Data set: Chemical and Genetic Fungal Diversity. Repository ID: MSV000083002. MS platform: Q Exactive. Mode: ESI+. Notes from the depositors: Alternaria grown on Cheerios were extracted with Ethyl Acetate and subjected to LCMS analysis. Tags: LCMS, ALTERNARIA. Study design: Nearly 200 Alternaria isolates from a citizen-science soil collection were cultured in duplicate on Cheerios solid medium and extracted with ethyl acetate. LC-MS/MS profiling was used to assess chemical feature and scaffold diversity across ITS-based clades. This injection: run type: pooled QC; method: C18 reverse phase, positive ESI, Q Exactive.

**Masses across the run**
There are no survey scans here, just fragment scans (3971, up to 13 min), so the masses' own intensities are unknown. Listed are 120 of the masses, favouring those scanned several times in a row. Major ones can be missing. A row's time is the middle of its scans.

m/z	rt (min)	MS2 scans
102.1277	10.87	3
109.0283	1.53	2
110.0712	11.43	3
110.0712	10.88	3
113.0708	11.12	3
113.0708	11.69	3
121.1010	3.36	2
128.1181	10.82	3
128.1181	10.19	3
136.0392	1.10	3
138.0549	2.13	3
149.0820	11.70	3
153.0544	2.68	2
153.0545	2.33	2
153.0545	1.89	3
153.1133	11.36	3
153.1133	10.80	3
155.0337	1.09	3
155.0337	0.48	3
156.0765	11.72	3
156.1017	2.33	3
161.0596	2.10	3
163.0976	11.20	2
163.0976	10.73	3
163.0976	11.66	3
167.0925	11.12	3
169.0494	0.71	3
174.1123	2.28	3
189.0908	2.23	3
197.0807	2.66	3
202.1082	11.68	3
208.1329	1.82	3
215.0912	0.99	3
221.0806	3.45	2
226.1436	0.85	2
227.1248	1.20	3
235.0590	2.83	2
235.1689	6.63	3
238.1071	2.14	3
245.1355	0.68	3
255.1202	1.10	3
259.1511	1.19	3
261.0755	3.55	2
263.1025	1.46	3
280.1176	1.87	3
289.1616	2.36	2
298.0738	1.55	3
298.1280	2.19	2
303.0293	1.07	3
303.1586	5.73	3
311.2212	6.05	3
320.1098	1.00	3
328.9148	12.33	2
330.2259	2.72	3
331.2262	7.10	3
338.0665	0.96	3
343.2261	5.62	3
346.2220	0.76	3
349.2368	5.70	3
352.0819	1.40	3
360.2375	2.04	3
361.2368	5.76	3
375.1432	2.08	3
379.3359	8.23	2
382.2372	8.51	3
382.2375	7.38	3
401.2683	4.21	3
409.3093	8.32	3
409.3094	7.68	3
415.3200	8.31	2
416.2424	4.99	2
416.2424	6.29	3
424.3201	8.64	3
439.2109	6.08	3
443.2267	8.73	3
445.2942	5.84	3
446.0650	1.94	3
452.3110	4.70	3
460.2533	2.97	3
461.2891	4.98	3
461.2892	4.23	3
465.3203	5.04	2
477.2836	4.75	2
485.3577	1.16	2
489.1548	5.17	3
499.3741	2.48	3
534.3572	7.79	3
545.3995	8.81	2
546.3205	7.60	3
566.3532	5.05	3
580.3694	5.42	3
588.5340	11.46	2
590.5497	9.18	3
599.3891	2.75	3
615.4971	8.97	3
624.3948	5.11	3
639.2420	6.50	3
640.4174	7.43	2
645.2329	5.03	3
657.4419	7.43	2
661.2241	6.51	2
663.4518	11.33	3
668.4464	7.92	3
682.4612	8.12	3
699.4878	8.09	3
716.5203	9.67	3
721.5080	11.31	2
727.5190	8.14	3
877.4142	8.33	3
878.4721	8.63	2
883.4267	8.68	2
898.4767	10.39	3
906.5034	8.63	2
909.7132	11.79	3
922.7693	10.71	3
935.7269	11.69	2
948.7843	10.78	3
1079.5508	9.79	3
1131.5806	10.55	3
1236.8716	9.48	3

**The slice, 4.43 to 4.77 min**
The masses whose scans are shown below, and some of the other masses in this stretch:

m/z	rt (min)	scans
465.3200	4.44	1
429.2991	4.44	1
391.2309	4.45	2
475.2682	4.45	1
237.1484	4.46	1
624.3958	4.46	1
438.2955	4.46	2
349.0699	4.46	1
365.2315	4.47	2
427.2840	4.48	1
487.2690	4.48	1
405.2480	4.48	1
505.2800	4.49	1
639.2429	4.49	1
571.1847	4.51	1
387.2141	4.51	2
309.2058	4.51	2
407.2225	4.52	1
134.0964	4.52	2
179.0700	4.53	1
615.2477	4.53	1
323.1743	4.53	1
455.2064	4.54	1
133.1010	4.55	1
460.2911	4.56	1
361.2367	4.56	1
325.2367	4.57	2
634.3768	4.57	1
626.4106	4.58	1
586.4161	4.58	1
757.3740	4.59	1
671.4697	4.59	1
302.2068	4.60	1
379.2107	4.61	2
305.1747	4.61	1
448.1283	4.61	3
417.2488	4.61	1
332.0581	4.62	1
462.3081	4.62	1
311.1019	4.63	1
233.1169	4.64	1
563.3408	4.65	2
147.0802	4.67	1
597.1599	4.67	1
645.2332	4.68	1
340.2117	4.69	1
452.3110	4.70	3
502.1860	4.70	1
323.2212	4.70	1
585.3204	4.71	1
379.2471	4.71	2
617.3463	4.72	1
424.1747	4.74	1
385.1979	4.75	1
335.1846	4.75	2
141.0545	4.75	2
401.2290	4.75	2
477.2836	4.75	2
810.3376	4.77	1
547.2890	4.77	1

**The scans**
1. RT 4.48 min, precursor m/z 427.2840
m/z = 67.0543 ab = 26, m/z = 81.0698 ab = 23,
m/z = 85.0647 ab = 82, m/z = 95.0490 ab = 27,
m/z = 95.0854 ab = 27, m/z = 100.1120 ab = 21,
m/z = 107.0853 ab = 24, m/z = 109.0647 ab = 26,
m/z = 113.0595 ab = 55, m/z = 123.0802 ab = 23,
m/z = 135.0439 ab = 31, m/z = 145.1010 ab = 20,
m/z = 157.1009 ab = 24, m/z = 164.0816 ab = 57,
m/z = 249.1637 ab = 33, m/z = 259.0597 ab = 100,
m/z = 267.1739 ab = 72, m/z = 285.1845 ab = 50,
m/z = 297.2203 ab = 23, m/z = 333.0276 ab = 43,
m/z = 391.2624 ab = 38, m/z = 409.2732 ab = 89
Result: The ion is C27H39O4+. Another ion of the same compound would help confirm this. (p = 0.95).
Peak formulas, by exact mass: m/z 409.2732 C27H37O3+ | m/z 391.2624 C27H35O2+ | m/z 297.2203 C21H29O+ | m/z 285.1845 C19H25O2+ | m/z 267.1739 C19H23O+ | m/z 249.1637 C19H21+ | m/z 157.1009 C12H13+ | m/z 145.1010 C11H13+ | m/z 135.0439 C8H7O2+ | m/z 123.0802 C8H11O+ | m/z 113.0595 C6H9O2+ | m/z 109.0647 C7H9O+ | m/z 107.0853 C8H11+ | m/z 95.0854 C7H11+ | m/z 95.0490 C6H7O+ | m/z 85.0647 C5H9O+ | m/z 81.0698 C6H9+ | m/z 67.0543 C5H7+

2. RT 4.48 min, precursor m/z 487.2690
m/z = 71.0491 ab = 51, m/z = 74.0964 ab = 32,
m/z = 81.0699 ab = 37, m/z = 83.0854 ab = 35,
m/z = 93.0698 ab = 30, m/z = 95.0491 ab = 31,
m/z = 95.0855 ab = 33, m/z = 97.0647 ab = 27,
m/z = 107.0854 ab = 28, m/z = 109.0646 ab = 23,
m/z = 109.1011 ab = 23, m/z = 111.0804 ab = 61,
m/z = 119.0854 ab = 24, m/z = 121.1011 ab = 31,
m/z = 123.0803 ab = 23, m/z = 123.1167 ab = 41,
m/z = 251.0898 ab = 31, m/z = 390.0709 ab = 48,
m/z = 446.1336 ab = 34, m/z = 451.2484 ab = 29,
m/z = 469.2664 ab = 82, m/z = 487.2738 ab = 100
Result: Mass differences fit 2 H2O to 451.2484. Fragments with one fitting formula: 123.1167 C9H15+, 123.0803 C8H11O+, 121.1011 C9H13+, 119.0854 C9H11+, 111.0804 C7H11O+, 109.1011 C8H13+, 109.0646 C7H9O+, 107.0854 C8H11+, 97.0647 C6H9O+, 95.0855 C7H11+, 95.0491 C6H7O+, 93.0698 C7H9+, 83.0854 C6H11+, 81.0699 C6H9+, 74.0964 C4H12N+, 71.0491 C4H7O+.

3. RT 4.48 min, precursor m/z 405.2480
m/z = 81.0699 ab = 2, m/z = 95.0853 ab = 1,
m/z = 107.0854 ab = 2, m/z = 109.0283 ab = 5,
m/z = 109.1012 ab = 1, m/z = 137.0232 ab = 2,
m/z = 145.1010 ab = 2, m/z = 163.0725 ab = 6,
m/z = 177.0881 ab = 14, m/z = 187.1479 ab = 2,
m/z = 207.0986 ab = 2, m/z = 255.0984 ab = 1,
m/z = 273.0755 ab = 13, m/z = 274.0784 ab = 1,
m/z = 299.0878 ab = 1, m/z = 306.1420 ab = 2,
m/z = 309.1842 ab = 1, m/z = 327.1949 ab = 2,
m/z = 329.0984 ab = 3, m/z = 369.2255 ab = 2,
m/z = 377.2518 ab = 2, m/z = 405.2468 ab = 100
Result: Tentative composition C19H34N4NaO4+. Another ion of the same compound would help confirm this. (p = 0.65).
Peak formulas, by exact mass: m/z 405.2468 precursor | m/z 377.2518 C18H34N4NaO3+ | m/z 306.1420 C13H21N3NaO4+ | m/z 207.0986 C10H16NaO3+ | m/z 187.1479 C14H19+ | m/z 177.0881 C9H14NaO2+ | m/z 163.0725 C8H12NaO2+ | m/z 145.1010 C11H13+ | m/z 137.0232 C7H5O3+ | m/z 109.1012 C8H13+ | m/z 109.0283 C6H5O2+ | m/z 107.0854 C8H11+ | m/z 95.0853 C7H11+ | m/z 81.0699 C6H9+

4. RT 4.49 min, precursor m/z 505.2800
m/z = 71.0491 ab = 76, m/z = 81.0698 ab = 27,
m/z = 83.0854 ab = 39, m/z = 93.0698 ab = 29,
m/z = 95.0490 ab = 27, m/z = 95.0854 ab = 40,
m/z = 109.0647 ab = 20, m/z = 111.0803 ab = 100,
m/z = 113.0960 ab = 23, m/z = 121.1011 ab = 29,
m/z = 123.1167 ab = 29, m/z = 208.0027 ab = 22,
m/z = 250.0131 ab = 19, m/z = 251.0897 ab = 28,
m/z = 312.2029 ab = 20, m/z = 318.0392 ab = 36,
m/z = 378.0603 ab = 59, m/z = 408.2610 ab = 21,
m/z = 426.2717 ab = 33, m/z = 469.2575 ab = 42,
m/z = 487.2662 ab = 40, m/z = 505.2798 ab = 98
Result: The ion is C28H41O8+. (p = 0.93).
Peak formulas, by exact mass: m/z 505.2798 precursor | m/z 469.2575 C28H37O6+ | m/z 123.1167 C9H15+ | m/z 121.1011 C9H13+ | m/z 113.0960 C7H13O+ | m/z 111.0803 C7H11O+ | m/z 109.0647 C7H9O+ | m/z 95.0854 C7H11+ | m/z 95.0490 C6H7O+ | m/z 93.0698 C7H9+ | m/z 83.0854 C6H11+ | m/z 81.0698 C6H9+ | m/z 71.0491 C4H7O+

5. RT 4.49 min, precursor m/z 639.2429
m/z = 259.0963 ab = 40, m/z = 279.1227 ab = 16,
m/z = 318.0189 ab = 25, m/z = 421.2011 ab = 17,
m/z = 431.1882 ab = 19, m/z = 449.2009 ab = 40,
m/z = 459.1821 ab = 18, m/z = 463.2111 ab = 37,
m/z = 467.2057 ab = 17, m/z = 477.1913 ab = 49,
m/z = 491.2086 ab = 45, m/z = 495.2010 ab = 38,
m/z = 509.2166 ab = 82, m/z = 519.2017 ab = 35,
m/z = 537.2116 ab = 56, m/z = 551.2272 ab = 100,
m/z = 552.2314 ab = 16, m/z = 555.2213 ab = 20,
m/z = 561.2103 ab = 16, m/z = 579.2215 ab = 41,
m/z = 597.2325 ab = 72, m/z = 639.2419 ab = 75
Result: [M+H]+ of C34H38O12; a weak lead is CC(=O)OC1(C)C(=O)C2=COC3(C=C2C(=C2C(=O)C(C)(OC(C)=O)C(=O)C4=COC5(CCCC(C)O5)CC42)C1=O)CCCC(C)O3 or something close to it. (p = 0.65).
Ranked candidates for C34H38O12 [M+H]+: CC(=O)OC1(C)C(=O)C2=COC3(C=C2C(=C2C(=O)C(C)(OC(C)=O)C(=O)C4=COC5(CCCC(C)O5)CC42)C1=O)CCCC(C)O3: 36% | Cochliodone H, CC(=O)OC1(C)C(=O)C2=COC(CCCC(C)O)=CC2=C(C2=C3CC4(CCCC(C)O4)OC=C3C(=O)C(C)(OC(C)=O)C2=O)C1=O: 5% | Cochliodone E, CC(=O)OC1(C)C(=O)C2=COC(CCCC(C)O)=CC2=C(C2=C3C=C(CCCC(C)O)OC=C3C(=O)C(C)(OC(C)=O)C2=O)C1=O: 3% | other: 56%
Peak formulas, by exact mass: m/z 639.2419 precursor | m/z 597.2325 C32H37O11+ | m/z 579.2215 C32H35O10+ | m/z 561.2103 C32H33O9+ | m/z 555.2213 C30H35O10+ | m/z 551.2272 C31H35O9+ | m/z 537.2116 C30H33O9+ | m/z 519.2017 C30H31O8+ | m/z 509.2166 C29H33O8+ | m/z 495.2010 C28H31O8+ | m/z 477.1913 C28H29O7+ | m/z 467.2057 C27H31O7+ | m/z 463.2111 C28H31O6+ | m/z 421.2011 C26H29O5+ | m/z 279.1227 C15H19O5+ | m/z 259.0963 C15H15O4+

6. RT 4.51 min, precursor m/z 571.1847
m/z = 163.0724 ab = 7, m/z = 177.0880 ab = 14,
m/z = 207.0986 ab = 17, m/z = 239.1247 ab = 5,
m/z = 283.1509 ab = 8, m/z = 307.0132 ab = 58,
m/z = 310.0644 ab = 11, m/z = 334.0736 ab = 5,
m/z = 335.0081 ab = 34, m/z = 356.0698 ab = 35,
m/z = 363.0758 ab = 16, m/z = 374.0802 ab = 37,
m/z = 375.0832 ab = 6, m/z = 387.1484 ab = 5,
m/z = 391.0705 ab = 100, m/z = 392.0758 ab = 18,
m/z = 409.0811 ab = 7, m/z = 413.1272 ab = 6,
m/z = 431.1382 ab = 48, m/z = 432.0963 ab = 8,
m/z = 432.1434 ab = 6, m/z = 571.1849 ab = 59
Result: Best formula C25H24F2N8O6 as [M+H]+; not identified further.
Peak formulas, by exact mass: m/z 571.1849 precursor | m/z 356.0698 C15H8F2N7O2+ | m/z 177.0880 C7H9N6+ | m/z 163.0724 C6H7N6+

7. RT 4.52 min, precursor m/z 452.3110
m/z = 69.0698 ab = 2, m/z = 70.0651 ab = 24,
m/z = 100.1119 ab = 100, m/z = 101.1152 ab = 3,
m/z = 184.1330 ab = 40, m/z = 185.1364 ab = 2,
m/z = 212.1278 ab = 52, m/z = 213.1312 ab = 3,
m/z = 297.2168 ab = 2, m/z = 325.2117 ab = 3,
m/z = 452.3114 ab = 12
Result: Ion C24H42N3O5+, likely [M+H]+ of C24H41N3O5; structure open. (p = 0.81).
Peak formulas, by exact mass: m/z 452.3114 precursor | m/z 212.1278 C11H18NO3+ | m/z 184.1330 C10H18NO2+ | m/z 100.1119 C6H14N+ | m/z 70.0651 C4H8N+

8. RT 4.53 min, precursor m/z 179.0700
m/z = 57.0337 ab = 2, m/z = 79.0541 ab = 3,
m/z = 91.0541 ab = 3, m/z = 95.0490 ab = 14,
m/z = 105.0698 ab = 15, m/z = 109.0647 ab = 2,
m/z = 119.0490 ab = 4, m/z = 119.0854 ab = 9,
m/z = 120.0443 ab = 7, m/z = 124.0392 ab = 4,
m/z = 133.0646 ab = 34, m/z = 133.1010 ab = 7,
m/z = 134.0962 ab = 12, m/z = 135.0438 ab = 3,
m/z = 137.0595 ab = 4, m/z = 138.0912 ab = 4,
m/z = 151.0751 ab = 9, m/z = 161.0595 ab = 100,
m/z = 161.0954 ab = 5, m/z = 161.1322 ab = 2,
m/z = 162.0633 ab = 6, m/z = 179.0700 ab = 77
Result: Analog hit: 3,4-dihydroxyphenylglycol | OCC(O)c1ccc(O)c(O)c1 | [M+H-H2O]+ | delta +26.0157 | +C2H2. That gives C10H11O3+. The scaffold is a hypothesis.
Peak formulas, by exact mass: m/z 179.0700 precursor | m/z 161.0595 C10H9O2+ | m/z 151.0751 C9H11O2+ | m/z 137.0595 C8H9O2+ | m/z 135.0438 C8H7O2+ | m/z 133.0646 C9H9O+ | m/z 119.0490 C8H7O+ | m/z 109.0647 C7H9O+ | m/z 105.0698 C8H9+ | m/z 95.0490 C6H7O+ | m/z 79.0541 C6H7+

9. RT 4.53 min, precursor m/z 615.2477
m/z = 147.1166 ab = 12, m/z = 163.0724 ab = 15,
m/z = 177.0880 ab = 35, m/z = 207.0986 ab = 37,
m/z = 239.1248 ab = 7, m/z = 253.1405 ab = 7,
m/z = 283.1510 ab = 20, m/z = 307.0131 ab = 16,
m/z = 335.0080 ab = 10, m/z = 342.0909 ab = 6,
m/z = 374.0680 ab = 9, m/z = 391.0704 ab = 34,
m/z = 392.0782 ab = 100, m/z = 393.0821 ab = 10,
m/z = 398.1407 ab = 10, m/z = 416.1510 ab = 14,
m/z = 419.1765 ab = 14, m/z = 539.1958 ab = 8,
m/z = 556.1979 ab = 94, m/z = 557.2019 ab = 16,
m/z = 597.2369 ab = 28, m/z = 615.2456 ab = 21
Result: Best formula C36H33F3N2O4 as [M+H]+; not identified further.
Peak formulas, by exact mass: m/z 615.2456 precursor | m/z 597.2369 C36H32F3N2O3+ | m/z 556.1979 C33H27F3N2O3+• | m/z 177.0880 C9H12F3+ | m/z 163.0724 C8H10F3+ | m/z 147.1166 C11H15+

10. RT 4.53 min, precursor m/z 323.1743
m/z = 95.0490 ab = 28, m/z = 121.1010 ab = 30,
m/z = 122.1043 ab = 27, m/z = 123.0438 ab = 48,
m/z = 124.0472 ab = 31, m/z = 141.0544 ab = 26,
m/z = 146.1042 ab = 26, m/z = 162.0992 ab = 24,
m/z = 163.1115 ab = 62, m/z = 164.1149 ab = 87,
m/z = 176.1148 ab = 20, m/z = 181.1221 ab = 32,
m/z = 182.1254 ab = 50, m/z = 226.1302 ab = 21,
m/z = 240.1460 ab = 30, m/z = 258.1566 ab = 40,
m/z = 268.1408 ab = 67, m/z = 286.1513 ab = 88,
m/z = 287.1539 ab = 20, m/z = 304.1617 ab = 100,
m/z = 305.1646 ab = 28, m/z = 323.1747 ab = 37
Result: Fragments with one fitting formula: 163.1115 C11H15O+, 123.0438 C7H7O2+, 121.1010 C9H13+, 95.0490 C6H7O+.

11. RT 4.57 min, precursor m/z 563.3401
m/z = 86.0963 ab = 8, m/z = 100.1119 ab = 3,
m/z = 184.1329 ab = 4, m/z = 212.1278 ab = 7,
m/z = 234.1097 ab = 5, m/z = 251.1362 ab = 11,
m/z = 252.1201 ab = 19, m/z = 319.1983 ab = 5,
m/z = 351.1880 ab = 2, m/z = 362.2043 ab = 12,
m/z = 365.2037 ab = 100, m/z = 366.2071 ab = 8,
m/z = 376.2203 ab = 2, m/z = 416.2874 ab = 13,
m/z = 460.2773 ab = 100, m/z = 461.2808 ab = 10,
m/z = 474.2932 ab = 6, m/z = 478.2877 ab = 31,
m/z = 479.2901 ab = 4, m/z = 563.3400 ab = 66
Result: Ion C27H48N4NaO7+, likely [M+Na]+ of C27H48N4O7; structure open. (p = 0.81).
Peak formulas, by exact mass: m/z 563.3400 precursor | m/z 478.2877 C23H41N3NaO6+ | m/z 474.2932 C24H41N3NaO5+ | m/z 460.2773 C23H39N3NaO5+ | m/z 416.2874 C22H39N3NaO3+ | m/z 362.2043 C17H29N3NaO4+ | m/z 252.1201 C11H19NNaO4+ | m/z 251.1362 C11H20N2NaO3+ | m/z 234.1097 C11H17NNaO3+ | m/z 212.1278 C11H18NO3+ | m/z 86.0963 C5H12N+

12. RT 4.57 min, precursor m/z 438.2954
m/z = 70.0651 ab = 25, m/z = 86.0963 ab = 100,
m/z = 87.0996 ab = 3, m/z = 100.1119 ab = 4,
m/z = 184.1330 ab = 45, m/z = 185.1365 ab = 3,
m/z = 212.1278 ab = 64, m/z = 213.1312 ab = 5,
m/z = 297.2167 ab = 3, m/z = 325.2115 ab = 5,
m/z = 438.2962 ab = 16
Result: Ion C23H40N3O5+, likely [M+H]+ of C23H39N3O5; structure open. (p = 0.82). Class: Peptidomimetics.
Peak formulas, by exact mass: m/z 438.2962 precursor | m/z 325.2115 C17H29N2O4+ | m/z 212.1278 C11H18NO3+ | m/z 184.1330 C10H18NO2+ | m/z 100.1119 C6H14N+ | m/z 86.0963 C5H12N+ | m/z 70.0651 C4H8N+

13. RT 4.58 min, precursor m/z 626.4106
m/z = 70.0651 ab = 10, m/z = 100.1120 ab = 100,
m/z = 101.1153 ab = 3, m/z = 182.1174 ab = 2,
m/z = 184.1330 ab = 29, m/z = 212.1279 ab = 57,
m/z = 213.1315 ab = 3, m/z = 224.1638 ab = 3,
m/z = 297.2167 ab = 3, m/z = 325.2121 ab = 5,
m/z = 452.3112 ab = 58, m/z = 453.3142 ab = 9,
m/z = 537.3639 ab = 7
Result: Ion C31H56N5O8+, likely [M+H]+ of C31H55N5O8; structure open. (p = 0.94).
Peak formulas, by exact mass: m/z 537.3639 C28H49N4O6+ | m/z 452.3112 C24H42N3O5+ | m/z 325.2121 C17H29N2O4+ | m/z 212.1279 C11H18NO3+ | m/z 184.1330 C10H18NO2+ | m/z 100.1120 C6H14N+ | m/z 70.0651 C4H8N+

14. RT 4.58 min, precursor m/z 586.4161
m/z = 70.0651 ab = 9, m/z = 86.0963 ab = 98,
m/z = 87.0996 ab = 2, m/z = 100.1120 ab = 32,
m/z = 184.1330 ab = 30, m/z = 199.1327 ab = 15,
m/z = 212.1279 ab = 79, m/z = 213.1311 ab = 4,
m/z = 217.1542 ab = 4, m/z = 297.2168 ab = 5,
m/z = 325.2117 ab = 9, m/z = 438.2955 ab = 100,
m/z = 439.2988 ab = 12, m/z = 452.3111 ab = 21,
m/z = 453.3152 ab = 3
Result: Ion C29H56N5O7+, likely [M+NH4]+ of C29H52N4O7; structure open. (p = 0.91).
Peak formulas, by exact mass: m/z 452.3111 C24H42N3O5+ | m/z 438.2955 C23H40N3O5+ | m/z 325.2117 C17H29N2O4+ | m/z 297.2168 C16H29N2O3+ | m/z 212.1279 C11H18NO3+ | m/z 199.1327 C11H19O3+ | m/z 184.1330 C10H18NO2+ | m/z 100.1120 C6H14N+ | m/z 86.0963 C5H12N+ | m/z 70.0651 C4H8N+

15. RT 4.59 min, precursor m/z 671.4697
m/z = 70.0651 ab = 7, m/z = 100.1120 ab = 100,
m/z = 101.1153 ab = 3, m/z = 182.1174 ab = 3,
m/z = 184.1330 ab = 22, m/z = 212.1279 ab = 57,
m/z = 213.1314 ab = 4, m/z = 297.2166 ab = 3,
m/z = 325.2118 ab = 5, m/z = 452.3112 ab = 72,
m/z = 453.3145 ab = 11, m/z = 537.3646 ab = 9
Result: Ion C33H63N6O8+, likely [M+NH4]+ of C33H59N5O8; structure open. (p = 0.92).
Peak formulas, by exact mass: m/z 537.3646 C28H49N4O6+ | m/z 452.3112 C24H42N3O5+ | m/z 325.2118 C17H29N2O4+ | m/z 212.1279 C11H18NO3+ | m/z 184.1330 C10H18NO2+ | m/z 100.1120 C6H14N+ | m/z 70.0651 C4H8N+

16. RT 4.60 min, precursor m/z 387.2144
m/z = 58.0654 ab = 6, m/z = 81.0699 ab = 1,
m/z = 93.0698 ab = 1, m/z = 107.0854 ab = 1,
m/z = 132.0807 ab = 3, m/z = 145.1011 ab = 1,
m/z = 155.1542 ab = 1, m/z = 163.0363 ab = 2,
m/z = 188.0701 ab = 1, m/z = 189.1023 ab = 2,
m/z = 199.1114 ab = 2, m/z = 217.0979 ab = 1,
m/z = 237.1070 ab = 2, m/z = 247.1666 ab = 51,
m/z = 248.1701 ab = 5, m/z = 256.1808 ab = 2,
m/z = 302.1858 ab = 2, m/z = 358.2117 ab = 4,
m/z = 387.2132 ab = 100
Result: Ion C21H32NaO5+, likely [M+Na]+ of C21H32O5; structure open. (p = 0.74).
Ranked candidates for C21H32O5 [M+Na]+: Talarolutin B, CC1CC(=O)C2=C(O1)OC1(C)CCC3C(C)(C)C(O)CC(O)C3(C)C1C2: 14% | Tricycloalternarene 6a, CC(CCC(O)C(C)(C)O)C1=CCC2(C)OC3=C(CC12)C(=O)CCC3O: 3% | Tricycloalternarene 6b, CC(CCC(O)C(C)(C)O)C1=CCC2(C)OC3=C(CC12)C(=O)C(O)CC3: 3% | other: 80%
Peak formulas, by exact mass: m/z 387.2132 precursor | m/z 247.1666 C14H24NaO2+ | m/z 163.0363 C7H8NaO3+

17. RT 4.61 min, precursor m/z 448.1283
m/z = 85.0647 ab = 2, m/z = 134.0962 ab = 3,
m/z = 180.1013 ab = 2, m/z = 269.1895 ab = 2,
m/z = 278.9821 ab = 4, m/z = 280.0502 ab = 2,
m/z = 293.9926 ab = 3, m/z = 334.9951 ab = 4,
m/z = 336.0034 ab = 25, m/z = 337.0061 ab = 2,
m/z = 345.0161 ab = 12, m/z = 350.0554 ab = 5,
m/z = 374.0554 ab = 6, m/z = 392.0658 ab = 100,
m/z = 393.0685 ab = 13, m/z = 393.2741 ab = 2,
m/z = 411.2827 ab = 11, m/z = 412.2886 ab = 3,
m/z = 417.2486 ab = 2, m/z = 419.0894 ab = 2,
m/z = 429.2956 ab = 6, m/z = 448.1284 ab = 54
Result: Likely metal adduct ion. (p = 0.50)

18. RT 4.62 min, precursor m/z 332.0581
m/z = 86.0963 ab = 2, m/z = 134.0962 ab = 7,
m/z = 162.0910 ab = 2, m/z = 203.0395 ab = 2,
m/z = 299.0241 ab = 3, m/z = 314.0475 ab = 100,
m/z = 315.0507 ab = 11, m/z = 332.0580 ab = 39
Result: Tentative composition C16H14NO5S+. (p = 0.51).
Ranked candidates for C16H13NO5S [M+H]+: Altenusinoide B, COc1cc(O)c(C(=O)O)c(-c2cc(O)c3ncsc3c2C)c1: 17% | Altenusinoide A, COc1cc(O)c(C(=O)O)c(-c2c(C)cc(O)c3ncsc23)c1: 10% | other: 73%
Peak formulas, by exact mass: m/z 332.0580 precursor | m/z 314.0475 C16H12NO4S+

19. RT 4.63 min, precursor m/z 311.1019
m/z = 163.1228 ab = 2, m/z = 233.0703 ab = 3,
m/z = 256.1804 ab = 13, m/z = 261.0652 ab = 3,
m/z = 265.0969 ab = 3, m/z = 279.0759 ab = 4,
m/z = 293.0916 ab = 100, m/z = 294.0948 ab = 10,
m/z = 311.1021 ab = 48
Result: Ion C17H15N2O4+, likely [M+H]+ of C17H14N2O4; structure open. (p = 0.85).
Ranked candidates for C17H14N2O4 [M+H]+: COc1cc(C=Cc2nc3c(C(=O)O)cccc3[nH]2)ccc1O: 41% | other: 59%
Peak formulas, by exact mass: m/z 311.1021 precursor | m/z 293.0916 C17H13N2O3+

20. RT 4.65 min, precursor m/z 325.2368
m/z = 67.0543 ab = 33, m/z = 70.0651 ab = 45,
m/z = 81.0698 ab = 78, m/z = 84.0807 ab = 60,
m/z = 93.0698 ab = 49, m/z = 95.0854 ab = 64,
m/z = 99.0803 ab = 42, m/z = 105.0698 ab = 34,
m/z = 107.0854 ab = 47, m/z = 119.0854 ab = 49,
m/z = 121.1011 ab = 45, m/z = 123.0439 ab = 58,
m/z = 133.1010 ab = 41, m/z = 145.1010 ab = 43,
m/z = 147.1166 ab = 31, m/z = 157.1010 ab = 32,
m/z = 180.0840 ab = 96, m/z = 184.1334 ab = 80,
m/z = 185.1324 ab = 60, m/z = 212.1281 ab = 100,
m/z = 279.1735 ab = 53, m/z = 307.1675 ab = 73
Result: Fragments with one fitting formula: 147.1166 C11H15+, 133.1010 C10H13+, 123.0439 C7H7O2+, 121.1011 C9H13+, 119.0854 C9H11+, 107.0854 C8H11+, 105.0698 C8H9+, 99.0803 C6H11O+, 95.0854 C7H11+, 93.0698 C7H9+, 84.0807 C5H10N+, 81.0698 C6H9+, 70.0651 C4H8N+, 67.0543 C5H7+.

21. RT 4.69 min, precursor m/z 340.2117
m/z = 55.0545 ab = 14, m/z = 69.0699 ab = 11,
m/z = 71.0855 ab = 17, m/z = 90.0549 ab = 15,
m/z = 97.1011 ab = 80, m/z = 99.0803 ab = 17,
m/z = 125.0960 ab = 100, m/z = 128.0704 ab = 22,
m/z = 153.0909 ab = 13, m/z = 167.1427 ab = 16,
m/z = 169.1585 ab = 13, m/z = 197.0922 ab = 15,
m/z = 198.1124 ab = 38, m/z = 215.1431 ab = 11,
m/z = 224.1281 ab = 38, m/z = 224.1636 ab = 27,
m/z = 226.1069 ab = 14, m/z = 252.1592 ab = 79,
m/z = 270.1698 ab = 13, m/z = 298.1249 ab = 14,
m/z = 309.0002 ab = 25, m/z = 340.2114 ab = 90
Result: The ion is C18H30NO5+. (p = 0.97).
Peak formulas, by exact mass: m/z 340.2114 precursor | m/z 270.1698 C14H24NO4+ | m/z 252.1592 C14H22NO3+ | m/z 226.1069 C11H16NO4+ | m/z 224.1636 C13H22NO2+ | m/z 224.1281 C12H18NO3+ | m/z 215.1431 C15H19O+ | m/z 198.1124 C10H16NO3+ | m/z 169.1585 C11H21O+ | m/z 167.1427 C11H19O+ | m/z 153.0909 C9H13O2+ | m/z 128.0704 C6H10NO2+ | m/z 125.0960 C8H13O+ | m/z 99.0803 C6H11O+ | m/z 97.1011 C7H13+ | m/z 90.0549 C3H8NO2+ | m/z 71.0855 C5H11+ | m/z 69.0699 C5H9+ | m/z 55.0545 C4H7+

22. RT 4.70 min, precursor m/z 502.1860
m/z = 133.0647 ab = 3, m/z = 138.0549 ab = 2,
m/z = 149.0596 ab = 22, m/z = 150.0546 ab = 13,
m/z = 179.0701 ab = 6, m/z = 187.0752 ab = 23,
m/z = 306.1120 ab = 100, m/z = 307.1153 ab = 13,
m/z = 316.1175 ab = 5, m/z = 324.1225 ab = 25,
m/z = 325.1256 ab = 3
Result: Tentative composition C29H28NO7+. (p = 0.65).
Peak formulas, by exact mass: m/z 324.1225 C19H18NO4+ | m/z 316.1175 C17H18NO5+ | m/z 306.1120 C19H16NO3+ | m/z 187.0752 C12H11O2+ | m/z 179.0701 C10H11O3+ | m/z 150.0546 C8H8NO2+ | m/z 149.0596 C9H9O2+

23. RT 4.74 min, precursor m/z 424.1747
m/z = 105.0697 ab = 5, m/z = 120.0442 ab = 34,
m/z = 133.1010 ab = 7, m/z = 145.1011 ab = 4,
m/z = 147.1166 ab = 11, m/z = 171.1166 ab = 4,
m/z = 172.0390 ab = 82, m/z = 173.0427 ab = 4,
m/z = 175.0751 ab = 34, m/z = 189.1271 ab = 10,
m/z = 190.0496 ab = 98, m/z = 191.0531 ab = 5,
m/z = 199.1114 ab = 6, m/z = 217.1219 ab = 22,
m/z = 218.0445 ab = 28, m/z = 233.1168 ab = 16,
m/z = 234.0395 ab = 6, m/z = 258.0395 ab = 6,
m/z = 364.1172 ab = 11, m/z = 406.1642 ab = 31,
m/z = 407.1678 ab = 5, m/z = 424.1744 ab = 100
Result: Ion C24H26NO6+, likely [M+H]+ of C24H25NO6; structure open. (p = 0.89).
Peak formulas, by exact mass: m/z 424.1744 precursor | m/z 406.1642 C24H24NO5+ | m/z 364.1172 C21H18NO5+ | m/z 258.0395 C13H8NO5+ | m/z 234.0395 C11H8NO5+ | m/z 233.1168 C14H17O3+ | m/z 218.0445 C11H8NO4+ | m/z 217.1219 C14H17O2+ | m/z 199.1114 C14H15O+ | m/z 190.0496 C10H8NO3+ | m/z 189.1271 C13H17O+ | m/z 175.0751 C11H11O2+ | m/z 172.0390 C10H6NO2+ | m/z 171.1166 C13H15+ | m/z 147.1166 C11H15+ | m/z 145.1011 C11H13+ | m/z 133.1010 C10H13+ | m/z 120.0442 C7H6NO+ | m/z 105.0697 C8H9+

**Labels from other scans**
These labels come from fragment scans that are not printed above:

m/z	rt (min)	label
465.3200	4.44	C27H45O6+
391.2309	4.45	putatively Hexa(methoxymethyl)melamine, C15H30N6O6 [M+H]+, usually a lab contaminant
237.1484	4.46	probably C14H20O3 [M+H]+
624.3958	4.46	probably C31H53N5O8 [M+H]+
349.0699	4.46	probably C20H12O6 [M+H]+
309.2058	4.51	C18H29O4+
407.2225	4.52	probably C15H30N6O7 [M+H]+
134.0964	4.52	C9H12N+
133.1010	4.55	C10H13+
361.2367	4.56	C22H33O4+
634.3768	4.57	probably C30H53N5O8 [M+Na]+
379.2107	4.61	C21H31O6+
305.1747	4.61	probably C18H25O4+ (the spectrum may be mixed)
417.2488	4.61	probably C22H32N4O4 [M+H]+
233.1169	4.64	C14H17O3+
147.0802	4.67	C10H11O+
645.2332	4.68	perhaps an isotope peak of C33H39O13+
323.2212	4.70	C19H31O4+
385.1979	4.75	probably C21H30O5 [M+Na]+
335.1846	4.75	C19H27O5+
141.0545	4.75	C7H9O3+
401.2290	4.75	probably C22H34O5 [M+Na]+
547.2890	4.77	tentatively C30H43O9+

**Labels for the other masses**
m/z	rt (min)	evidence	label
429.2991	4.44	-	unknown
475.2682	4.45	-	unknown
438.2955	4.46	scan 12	probably C23H39N3O5 [M+H]+
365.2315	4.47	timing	probably [M+H]+ of the molecule that gives 387.2141 (C21H32O5)
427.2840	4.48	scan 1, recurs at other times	probably C27H39O4+ (perhaps background, or a peak's tail)
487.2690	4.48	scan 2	unknown
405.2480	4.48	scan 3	tentatively C19H34N4NaO4+
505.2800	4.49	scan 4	C28H41O8+
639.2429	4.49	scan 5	tentatively CC(=O)OC1(C)C(=O)C2=COC3(C=C2C(=C2C(=O)C(C)(OC(C)=O)C(=O)C4=COC5(CCCC(C)O5)CC42)C1=O)CCCC(C)O3 or an isomer, C34H38O12 [M+H]+
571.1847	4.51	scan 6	probably C25H24F2N8O6 [M+H]+
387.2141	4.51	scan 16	probably C21H32O5 [M+Na]+
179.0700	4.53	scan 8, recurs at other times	C10H11O3+ (perhaps background, or a peak's tail)
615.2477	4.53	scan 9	probably C36H33F3N2O4 [M+H]+
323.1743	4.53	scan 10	unknown
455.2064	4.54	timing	probably [M+K]+ of the molecule that gives 417.2488 (C22H32N4O4)
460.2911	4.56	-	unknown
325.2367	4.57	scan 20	unknown
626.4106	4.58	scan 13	probably C31H55N5O8 [M+H]+
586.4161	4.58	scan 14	probably C29H52N4O7 [M+NH4]+
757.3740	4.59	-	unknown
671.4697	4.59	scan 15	probably C33H59N5O8 [M+NH4]+
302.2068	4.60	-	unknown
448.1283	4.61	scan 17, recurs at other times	probably a metal adduct ion (perhaps background, or a peak's tail)
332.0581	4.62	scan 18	tentatively C16H14NO5S+
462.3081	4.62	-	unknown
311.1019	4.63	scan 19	probably C17H14N2O4 [M+H]+
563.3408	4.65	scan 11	probably C27H48N4O7 [M+Na]+
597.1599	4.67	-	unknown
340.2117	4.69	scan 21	C18H30NO5+
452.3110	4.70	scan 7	probably C24H41N3O5 [M+H]+
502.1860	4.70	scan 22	tentatively C29H28NO7+
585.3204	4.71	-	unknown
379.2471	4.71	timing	probably [M+H]+ of the molecule that gives 401.2290 (C22H34O5)
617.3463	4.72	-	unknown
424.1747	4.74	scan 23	probably C24H25NO6 [M+H]+
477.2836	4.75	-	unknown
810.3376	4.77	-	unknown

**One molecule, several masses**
- At 4.51 min, 2 masses probably come from one molecule, C21H32O5: 387.2141 [M+Na]+ and 365.2315 [M+H]+.
- At 4.61 min, 2 masses probably come from one molecule, C22H32N4O4: 417.2488 [M+H]+ and 455.2064 [M+K]+.
- At 4.75 min, 2 masses probably come from one molecule, C22H34O5: 401.2290 [M+Na]+ and 379.2471 [M+H]+.